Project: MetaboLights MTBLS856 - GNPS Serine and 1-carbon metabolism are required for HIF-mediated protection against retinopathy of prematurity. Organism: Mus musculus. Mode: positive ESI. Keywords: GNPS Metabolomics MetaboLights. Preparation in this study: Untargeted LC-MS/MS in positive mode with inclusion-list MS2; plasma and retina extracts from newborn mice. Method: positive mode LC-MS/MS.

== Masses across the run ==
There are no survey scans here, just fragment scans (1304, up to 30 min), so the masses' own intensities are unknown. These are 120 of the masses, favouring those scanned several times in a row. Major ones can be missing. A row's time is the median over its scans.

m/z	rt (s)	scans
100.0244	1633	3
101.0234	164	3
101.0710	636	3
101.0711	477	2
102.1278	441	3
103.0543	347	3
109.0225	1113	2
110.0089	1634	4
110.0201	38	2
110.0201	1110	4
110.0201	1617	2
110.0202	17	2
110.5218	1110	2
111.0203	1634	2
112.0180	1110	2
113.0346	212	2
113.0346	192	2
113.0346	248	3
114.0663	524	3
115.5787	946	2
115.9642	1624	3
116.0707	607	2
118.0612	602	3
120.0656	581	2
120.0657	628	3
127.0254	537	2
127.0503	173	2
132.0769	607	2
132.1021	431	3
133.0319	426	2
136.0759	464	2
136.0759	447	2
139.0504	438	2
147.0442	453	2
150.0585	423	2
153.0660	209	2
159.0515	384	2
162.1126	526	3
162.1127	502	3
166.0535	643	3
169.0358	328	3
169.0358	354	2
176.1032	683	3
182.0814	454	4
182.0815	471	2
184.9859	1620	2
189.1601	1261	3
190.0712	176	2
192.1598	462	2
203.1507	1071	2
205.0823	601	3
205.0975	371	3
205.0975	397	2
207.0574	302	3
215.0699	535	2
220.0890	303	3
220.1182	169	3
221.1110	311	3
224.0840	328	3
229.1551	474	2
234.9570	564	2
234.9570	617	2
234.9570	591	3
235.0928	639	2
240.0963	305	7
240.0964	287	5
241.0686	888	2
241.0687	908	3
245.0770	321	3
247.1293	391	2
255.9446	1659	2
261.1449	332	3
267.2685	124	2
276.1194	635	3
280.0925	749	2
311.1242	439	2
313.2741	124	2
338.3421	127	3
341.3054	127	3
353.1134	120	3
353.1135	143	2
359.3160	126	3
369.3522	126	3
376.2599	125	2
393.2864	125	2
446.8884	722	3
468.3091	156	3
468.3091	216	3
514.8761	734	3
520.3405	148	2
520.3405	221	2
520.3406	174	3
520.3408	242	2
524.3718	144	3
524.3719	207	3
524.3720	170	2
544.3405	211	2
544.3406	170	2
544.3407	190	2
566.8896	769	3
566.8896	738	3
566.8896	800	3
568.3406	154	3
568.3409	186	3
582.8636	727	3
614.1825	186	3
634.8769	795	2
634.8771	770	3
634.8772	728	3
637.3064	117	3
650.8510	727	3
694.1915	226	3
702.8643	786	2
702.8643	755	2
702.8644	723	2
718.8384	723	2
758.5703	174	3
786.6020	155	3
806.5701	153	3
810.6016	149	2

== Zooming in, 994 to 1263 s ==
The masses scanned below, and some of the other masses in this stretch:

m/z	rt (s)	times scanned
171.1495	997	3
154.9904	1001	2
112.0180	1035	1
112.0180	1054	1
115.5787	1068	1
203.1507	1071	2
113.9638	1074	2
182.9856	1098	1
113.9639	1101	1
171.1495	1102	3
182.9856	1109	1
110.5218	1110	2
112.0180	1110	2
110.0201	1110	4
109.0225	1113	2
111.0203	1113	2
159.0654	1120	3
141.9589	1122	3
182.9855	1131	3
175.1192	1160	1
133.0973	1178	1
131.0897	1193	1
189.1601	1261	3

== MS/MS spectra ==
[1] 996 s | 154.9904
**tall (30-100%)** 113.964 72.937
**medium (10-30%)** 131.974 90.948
Reads as inorganic or metal-containing ion. Estimated probability 0.80.

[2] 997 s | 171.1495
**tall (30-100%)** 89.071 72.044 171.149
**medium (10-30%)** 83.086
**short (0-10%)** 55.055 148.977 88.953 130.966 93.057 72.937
Likely formula C9H18N2O ([M+H]+, ion C9H19N2O+). Estimated probability 0.90.
Ranked candidates for C9H18N2O [M+H]+: 0.28 3-Cyclohexyl-1,1-dimethylurea, CN(C)C(=O)NC1CCCCC1 | 0.72 something else
Peak formulas, by exact mass: 171.149 precursor | 89.071 C3H9N2O+ (loss of C6H10) | 83.086 C6H11+ (loss of C3H8N2O) | 72.044 C3H6NO+ (loss of C6H13N) | 55.055 C4H7+

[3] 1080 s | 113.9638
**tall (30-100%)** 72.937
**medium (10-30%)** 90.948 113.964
Probably not a sample metabolite as such: iron adduct ion, FeC2H4NO+. A better scan would help confirm this. Estimated probability 0.95.

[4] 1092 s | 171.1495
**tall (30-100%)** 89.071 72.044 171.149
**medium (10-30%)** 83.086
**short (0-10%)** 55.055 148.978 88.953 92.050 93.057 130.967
Likely formula C9H18N2O ([M+H]+, ion C9H19N2O+). Estimated probability 0.90.
Ranked candidates for C9H18N2O [M+H]+: 0.28 3-Cyclohexyl-1,1-dimethylurea, CN(C)C(=O)NC1CCCCC1 | 0.72 something else
Peak formulas, by exact mass: 171.149 precursor | 89.071 C3H9N2O+ (loss of C6H10) | 83.086 C6H11+ (loss of C3H8N2O) | 72.044 C3H6NO+ (loss of C6H13N) | 55.055 C4H7+

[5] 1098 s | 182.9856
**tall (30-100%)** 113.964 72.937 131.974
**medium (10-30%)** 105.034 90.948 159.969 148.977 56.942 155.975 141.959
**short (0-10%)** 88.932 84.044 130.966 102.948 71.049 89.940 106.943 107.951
Reads as inorganic or metal-containing ion. Estimated probability 0.80.

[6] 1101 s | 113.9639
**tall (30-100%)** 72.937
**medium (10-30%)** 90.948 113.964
Reads as inorganic or metal-containing ion. Estimated probability 0.65.

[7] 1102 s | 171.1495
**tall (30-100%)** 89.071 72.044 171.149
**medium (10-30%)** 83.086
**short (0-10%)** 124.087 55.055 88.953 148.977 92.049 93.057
Likely formula C9H18N2O ([M+H]+, ion C9H19N2O+). Estimated probability 0.90.
Ranked candidates for C9H18N2O [M+H]+: 0.28 3-Cyclohexyl-1,1-dimethylurea, CN(C)C(=O)NC1CCCCC1 | 0.72 something else
Peak formulas, by exact mass: 171.149 precursor | 92.049 C6H6N+ | 89.071 C3H9N2O+ (loss of C6H10) | 83.086 C6H11+ (loss of C3H8N2O) | 72.044 C3H6NO+ (loss of C6H13N) | 55.055 C4H7+

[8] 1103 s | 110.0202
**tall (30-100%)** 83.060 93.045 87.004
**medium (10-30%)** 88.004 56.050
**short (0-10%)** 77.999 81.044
Formula: undetermined. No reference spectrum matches.

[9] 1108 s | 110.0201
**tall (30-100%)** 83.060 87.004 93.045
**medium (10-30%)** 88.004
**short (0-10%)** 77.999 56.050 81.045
Formula: undetermined. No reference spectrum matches.

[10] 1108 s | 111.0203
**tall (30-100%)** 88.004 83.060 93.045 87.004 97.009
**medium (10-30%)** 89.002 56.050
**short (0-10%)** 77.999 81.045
Formula: undetermined. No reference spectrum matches.

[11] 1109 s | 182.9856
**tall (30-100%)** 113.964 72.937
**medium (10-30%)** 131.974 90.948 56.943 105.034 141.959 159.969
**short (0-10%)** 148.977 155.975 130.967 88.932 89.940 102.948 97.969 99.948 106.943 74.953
Reads as inorganic or metal-containing ion. Estimated probability 0.80.

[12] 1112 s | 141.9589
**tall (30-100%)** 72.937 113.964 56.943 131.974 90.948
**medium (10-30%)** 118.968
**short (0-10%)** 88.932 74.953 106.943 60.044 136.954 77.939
Reads as inorganic or metal-containing ion. Estimated probability 0.80.

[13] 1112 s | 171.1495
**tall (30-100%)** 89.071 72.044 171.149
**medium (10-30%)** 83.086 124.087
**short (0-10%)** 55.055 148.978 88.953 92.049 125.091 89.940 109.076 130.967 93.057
Likely formula C9H18N2O ([M+H]+, ion C9H19N2O+). Estimated probability 0.88.
Ranked candidates for C9H18N2O [M+H]+: 0.27 3-Cyclohexyl-1,1-dimethylurea, CN(C)C(=O)NC1CCCCC1 | 0.73 something else
Peak formulas, by exact mass: 171.149 precursor | 92.049 C6H6N+ | 89.071 C3H9N2O+ (loss of C6H10) | 83.086 C6H11+ (loss of C3H8N2O) | 72.044 C3H6NO+ (loss of C6H13N) | 55.055 C4H7+

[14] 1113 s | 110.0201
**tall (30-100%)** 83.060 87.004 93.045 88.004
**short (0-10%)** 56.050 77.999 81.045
Formula: undetermined. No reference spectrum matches.

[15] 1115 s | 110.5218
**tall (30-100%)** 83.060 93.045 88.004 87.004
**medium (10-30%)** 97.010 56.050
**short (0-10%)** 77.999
Formula: undetermined. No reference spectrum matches.

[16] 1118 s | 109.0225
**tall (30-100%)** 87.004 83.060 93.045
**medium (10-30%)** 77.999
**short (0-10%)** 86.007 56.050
Formula: undetermined. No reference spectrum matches.

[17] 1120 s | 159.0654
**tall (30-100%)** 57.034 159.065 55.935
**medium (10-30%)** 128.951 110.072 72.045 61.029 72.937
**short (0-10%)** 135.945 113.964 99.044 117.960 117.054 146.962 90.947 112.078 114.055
Ion formula probably C7H11O4+. This spectrum alone may not be enough to confirm it. Estimated probability 0.84.
Peak formulas, by exact mass: 159.065 precursor | 117.054 C5H9O3+ (loss of C2H2O) | 99.044 C5H7O2+ (loss of C2H4O2) | 61.029 C2H5O2+ (loss of C5H6O2) | 57.034 C3H5O+

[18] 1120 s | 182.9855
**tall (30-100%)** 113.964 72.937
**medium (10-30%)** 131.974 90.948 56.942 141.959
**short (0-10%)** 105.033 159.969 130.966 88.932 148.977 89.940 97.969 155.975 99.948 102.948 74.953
Reads as inorganic or metal-containing ion. Estimated probability 0.80.

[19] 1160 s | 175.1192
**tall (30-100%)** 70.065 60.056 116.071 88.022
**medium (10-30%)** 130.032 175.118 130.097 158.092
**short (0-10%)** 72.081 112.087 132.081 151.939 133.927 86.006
Level 3: C6H14N4O2 | [M+H]+ | Arginine or isomer | N=C(N)NCCCC(N)C(=O)O.
Peak formulas, by exact mass: 175.118 precursor | 158.092 C6H12N3O2+ (loss of NH3) | 130.097 C5H12N3O+ (loss of CH3NO) | 116.071 C5H10NO2+ (loss of CH5N3) | 112.087 C5H10N3+ (loss of CH5NO2) | 72.081 C4H10N+ | 70.065 C4H8N+

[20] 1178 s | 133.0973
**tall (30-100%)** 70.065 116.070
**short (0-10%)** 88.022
Likely formula C5H12N2O2 ([M+H]+, ion C5H13N2O2+). Estimated probability 0.95. Likely class: Carboxylic acids and derivatives.
Ranked candidates for C5H12N2O2 [M+H]+: 0.23 Ornithine, NCCCC(N)C(=O)O | 0.77 something else
Peak formulas, by exact mass: 116.070 C5H10NO2+ (loss of NH3) | 70.065 C4H8N+ (loss of CH5NO2)

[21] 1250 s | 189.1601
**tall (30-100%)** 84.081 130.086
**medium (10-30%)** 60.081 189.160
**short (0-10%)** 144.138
Neutral formula C9H20N2O2 ([M+H]+); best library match Nepsilon,nepsilon,nepsilon-trimethyllysine, SMILES NC(CCCC[N+](C)(C)C)C(=O)[O-]. Isomers are not excluded.
Peak formulas, by exact mass: 189.160 precursor | 144.138 C8H18NO+ (loss of CH3NO) | 130.086 C6H12NO2+ (loss of C3H9N) | 84.081 C5H10N+ | 60.081 C3H10N+ protonated trimethylamine

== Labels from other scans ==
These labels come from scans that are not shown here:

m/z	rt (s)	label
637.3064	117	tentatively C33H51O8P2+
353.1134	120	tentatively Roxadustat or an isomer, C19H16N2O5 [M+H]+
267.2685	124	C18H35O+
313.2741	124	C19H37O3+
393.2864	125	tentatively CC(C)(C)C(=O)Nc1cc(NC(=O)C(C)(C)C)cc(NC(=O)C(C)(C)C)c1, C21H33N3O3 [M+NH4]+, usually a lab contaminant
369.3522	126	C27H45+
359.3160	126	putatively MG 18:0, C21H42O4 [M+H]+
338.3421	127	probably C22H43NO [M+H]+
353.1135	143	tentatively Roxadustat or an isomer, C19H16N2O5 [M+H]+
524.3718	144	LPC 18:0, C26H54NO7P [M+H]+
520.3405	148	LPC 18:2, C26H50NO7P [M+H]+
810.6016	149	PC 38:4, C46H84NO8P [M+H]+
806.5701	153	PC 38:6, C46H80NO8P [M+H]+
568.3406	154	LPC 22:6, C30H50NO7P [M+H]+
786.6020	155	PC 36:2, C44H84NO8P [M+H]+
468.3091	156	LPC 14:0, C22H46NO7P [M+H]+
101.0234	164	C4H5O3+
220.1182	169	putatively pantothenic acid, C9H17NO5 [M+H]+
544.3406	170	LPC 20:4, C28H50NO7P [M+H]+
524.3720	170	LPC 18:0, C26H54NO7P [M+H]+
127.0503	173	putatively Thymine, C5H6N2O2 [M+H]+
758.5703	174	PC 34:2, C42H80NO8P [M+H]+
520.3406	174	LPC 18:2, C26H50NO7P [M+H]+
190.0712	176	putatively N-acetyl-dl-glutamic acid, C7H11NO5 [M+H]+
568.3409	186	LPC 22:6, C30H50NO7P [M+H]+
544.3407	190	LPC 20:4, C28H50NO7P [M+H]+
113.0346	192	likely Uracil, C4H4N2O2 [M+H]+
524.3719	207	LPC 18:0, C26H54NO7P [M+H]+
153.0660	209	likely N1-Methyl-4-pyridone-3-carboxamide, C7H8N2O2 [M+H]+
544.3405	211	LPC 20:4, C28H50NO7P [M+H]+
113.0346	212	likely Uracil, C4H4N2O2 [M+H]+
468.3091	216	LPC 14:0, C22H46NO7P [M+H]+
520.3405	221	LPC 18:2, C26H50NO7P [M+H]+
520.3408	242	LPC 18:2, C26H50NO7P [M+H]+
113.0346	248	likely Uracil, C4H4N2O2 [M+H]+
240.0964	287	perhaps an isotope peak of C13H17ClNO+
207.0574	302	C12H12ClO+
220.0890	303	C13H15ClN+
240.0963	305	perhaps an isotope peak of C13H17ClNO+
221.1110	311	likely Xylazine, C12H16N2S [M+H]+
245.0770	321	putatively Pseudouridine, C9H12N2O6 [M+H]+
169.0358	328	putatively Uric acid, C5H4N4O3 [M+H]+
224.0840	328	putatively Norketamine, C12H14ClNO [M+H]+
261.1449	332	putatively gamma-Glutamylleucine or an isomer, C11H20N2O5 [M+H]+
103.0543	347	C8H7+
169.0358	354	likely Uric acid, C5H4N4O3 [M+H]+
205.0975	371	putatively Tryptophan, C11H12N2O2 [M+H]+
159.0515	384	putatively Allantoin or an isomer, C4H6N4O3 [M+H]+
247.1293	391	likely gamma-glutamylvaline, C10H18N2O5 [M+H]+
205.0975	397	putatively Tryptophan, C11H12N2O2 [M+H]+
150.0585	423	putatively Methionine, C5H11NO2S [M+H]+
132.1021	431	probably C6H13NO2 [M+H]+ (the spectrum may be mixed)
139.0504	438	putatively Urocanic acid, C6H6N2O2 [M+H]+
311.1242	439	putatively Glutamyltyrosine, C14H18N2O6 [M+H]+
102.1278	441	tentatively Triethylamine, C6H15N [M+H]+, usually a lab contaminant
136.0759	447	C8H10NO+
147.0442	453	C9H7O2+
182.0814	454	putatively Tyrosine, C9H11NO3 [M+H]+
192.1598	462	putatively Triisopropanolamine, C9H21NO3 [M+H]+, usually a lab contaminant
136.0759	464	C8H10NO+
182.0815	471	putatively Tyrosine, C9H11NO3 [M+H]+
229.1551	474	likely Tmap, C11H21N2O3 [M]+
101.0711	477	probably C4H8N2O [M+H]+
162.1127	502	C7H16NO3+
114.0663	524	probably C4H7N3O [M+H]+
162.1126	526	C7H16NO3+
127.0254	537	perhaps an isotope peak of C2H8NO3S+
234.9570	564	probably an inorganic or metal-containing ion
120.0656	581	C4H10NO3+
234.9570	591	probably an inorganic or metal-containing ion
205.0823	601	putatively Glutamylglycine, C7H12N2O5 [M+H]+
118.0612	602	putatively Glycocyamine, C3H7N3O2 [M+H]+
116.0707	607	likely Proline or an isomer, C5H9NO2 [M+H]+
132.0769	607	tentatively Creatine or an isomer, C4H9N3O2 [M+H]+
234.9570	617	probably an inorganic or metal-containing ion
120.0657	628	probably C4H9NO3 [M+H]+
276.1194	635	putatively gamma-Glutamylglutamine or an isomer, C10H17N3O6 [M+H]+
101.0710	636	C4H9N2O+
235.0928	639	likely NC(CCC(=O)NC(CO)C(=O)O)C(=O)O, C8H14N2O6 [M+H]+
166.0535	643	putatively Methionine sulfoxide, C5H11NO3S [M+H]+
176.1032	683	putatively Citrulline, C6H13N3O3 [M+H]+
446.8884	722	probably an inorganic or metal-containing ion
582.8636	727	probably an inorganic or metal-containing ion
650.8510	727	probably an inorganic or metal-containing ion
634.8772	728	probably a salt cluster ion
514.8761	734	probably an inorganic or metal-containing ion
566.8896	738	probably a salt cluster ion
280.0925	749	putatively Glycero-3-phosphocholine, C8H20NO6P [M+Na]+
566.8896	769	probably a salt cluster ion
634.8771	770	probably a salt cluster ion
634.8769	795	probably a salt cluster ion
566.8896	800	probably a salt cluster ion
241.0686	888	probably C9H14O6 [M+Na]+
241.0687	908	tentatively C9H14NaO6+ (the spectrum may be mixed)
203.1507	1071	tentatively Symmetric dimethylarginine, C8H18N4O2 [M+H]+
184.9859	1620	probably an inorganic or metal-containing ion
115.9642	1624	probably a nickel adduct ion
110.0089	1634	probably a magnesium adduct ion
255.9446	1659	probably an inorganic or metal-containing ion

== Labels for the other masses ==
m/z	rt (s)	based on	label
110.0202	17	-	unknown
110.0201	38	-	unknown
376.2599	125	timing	probably [M+H]+ of the molecule that gives 393.2864 (C21H33N3O3), usually a lab contaminant
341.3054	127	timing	probably [M+H-H2O]+ of the molecule that gives 359.3160 (putatively MG 18:0)
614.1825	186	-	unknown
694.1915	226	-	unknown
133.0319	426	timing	probably [M+H-NH3]+ of the molecule that gives 150.0585 (putatively Methionine)
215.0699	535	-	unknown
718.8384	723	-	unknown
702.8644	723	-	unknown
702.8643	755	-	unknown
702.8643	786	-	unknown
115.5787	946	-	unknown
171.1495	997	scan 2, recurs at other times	probably C9H18N2O [M+H]+ (perhaps background, or a peak's tail)
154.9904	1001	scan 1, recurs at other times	probably an inorganic or metal-containing ion (perhaps background, or a peak's tail)
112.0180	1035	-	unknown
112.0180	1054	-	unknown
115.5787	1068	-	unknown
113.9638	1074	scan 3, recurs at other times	probably an iron adduct ion (perhaps background, or a peak's tail)
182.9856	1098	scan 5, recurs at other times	probably an inorganic or metal-containing ion (perhaps background, or a peak's tail)
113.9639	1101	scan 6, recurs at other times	probably an inorganic or metal-containing ion (perhaps background, or a peak's tail)
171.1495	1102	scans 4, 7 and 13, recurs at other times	probably C9H18N2O [M+H]+ (perhaps background, or a peak's tail)
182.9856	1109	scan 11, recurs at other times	probably an inorganic or metal-containing ion (perhaps background, or a peak's tail)
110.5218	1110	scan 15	unknown
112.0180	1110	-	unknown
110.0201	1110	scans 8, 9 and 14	unknown
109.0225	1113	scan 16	unknown
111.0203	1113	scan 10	unknown
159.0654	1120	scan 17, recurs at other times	tentatively C7H11O4+ (perhaps background, or a peak's tail)
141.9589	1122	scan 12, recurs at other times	probably an inorganic or metal-containing ion (perhaps background, or a peak's tail)
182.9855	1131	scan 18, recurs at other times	probably an inorganic or metal-containing ion (perhaps background, or a peak's tail)
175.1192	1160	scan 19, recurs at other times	tentatively Arginine or an isomer, C6H14N4O2 [M+H]+ (perhaps background, or a peak's tail)
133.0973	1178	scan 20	probably C5H12N2O2 [M+H]+
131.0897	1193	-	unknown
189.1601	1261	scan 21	putatively Nepsilon,nepsilon,nepsilon-trimethyllysine, C9H20N2O2 [M+H]+
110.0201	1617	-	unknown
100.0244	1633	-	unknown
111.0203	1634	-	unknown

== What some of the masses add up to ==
- At 125 s, 2 masses probably come from one molecule, tentatively CC(C)(C)C(=O)Nc1cc(NC(=O)C(C)(C)C)cc(NC(=O)C(C)(C)C)c1 (C21H33N3O3), usually a lab contaminant: 393.2864 [M+NH4]+ and 376.2599 [M+H]+.
- At 126 s, 2 masses probably come from one molecule, putatively MG 18:0 (C21H42O4): 359.3160 [M+H]+ and 341.3054 [M+H-H2O]+.
- At 423 s, 2 masses probably come from one molecule, putatively Methionine (C5H11NO2S): 150.0585 [M+H]+ and 133.0319 [M+H-NH3]+.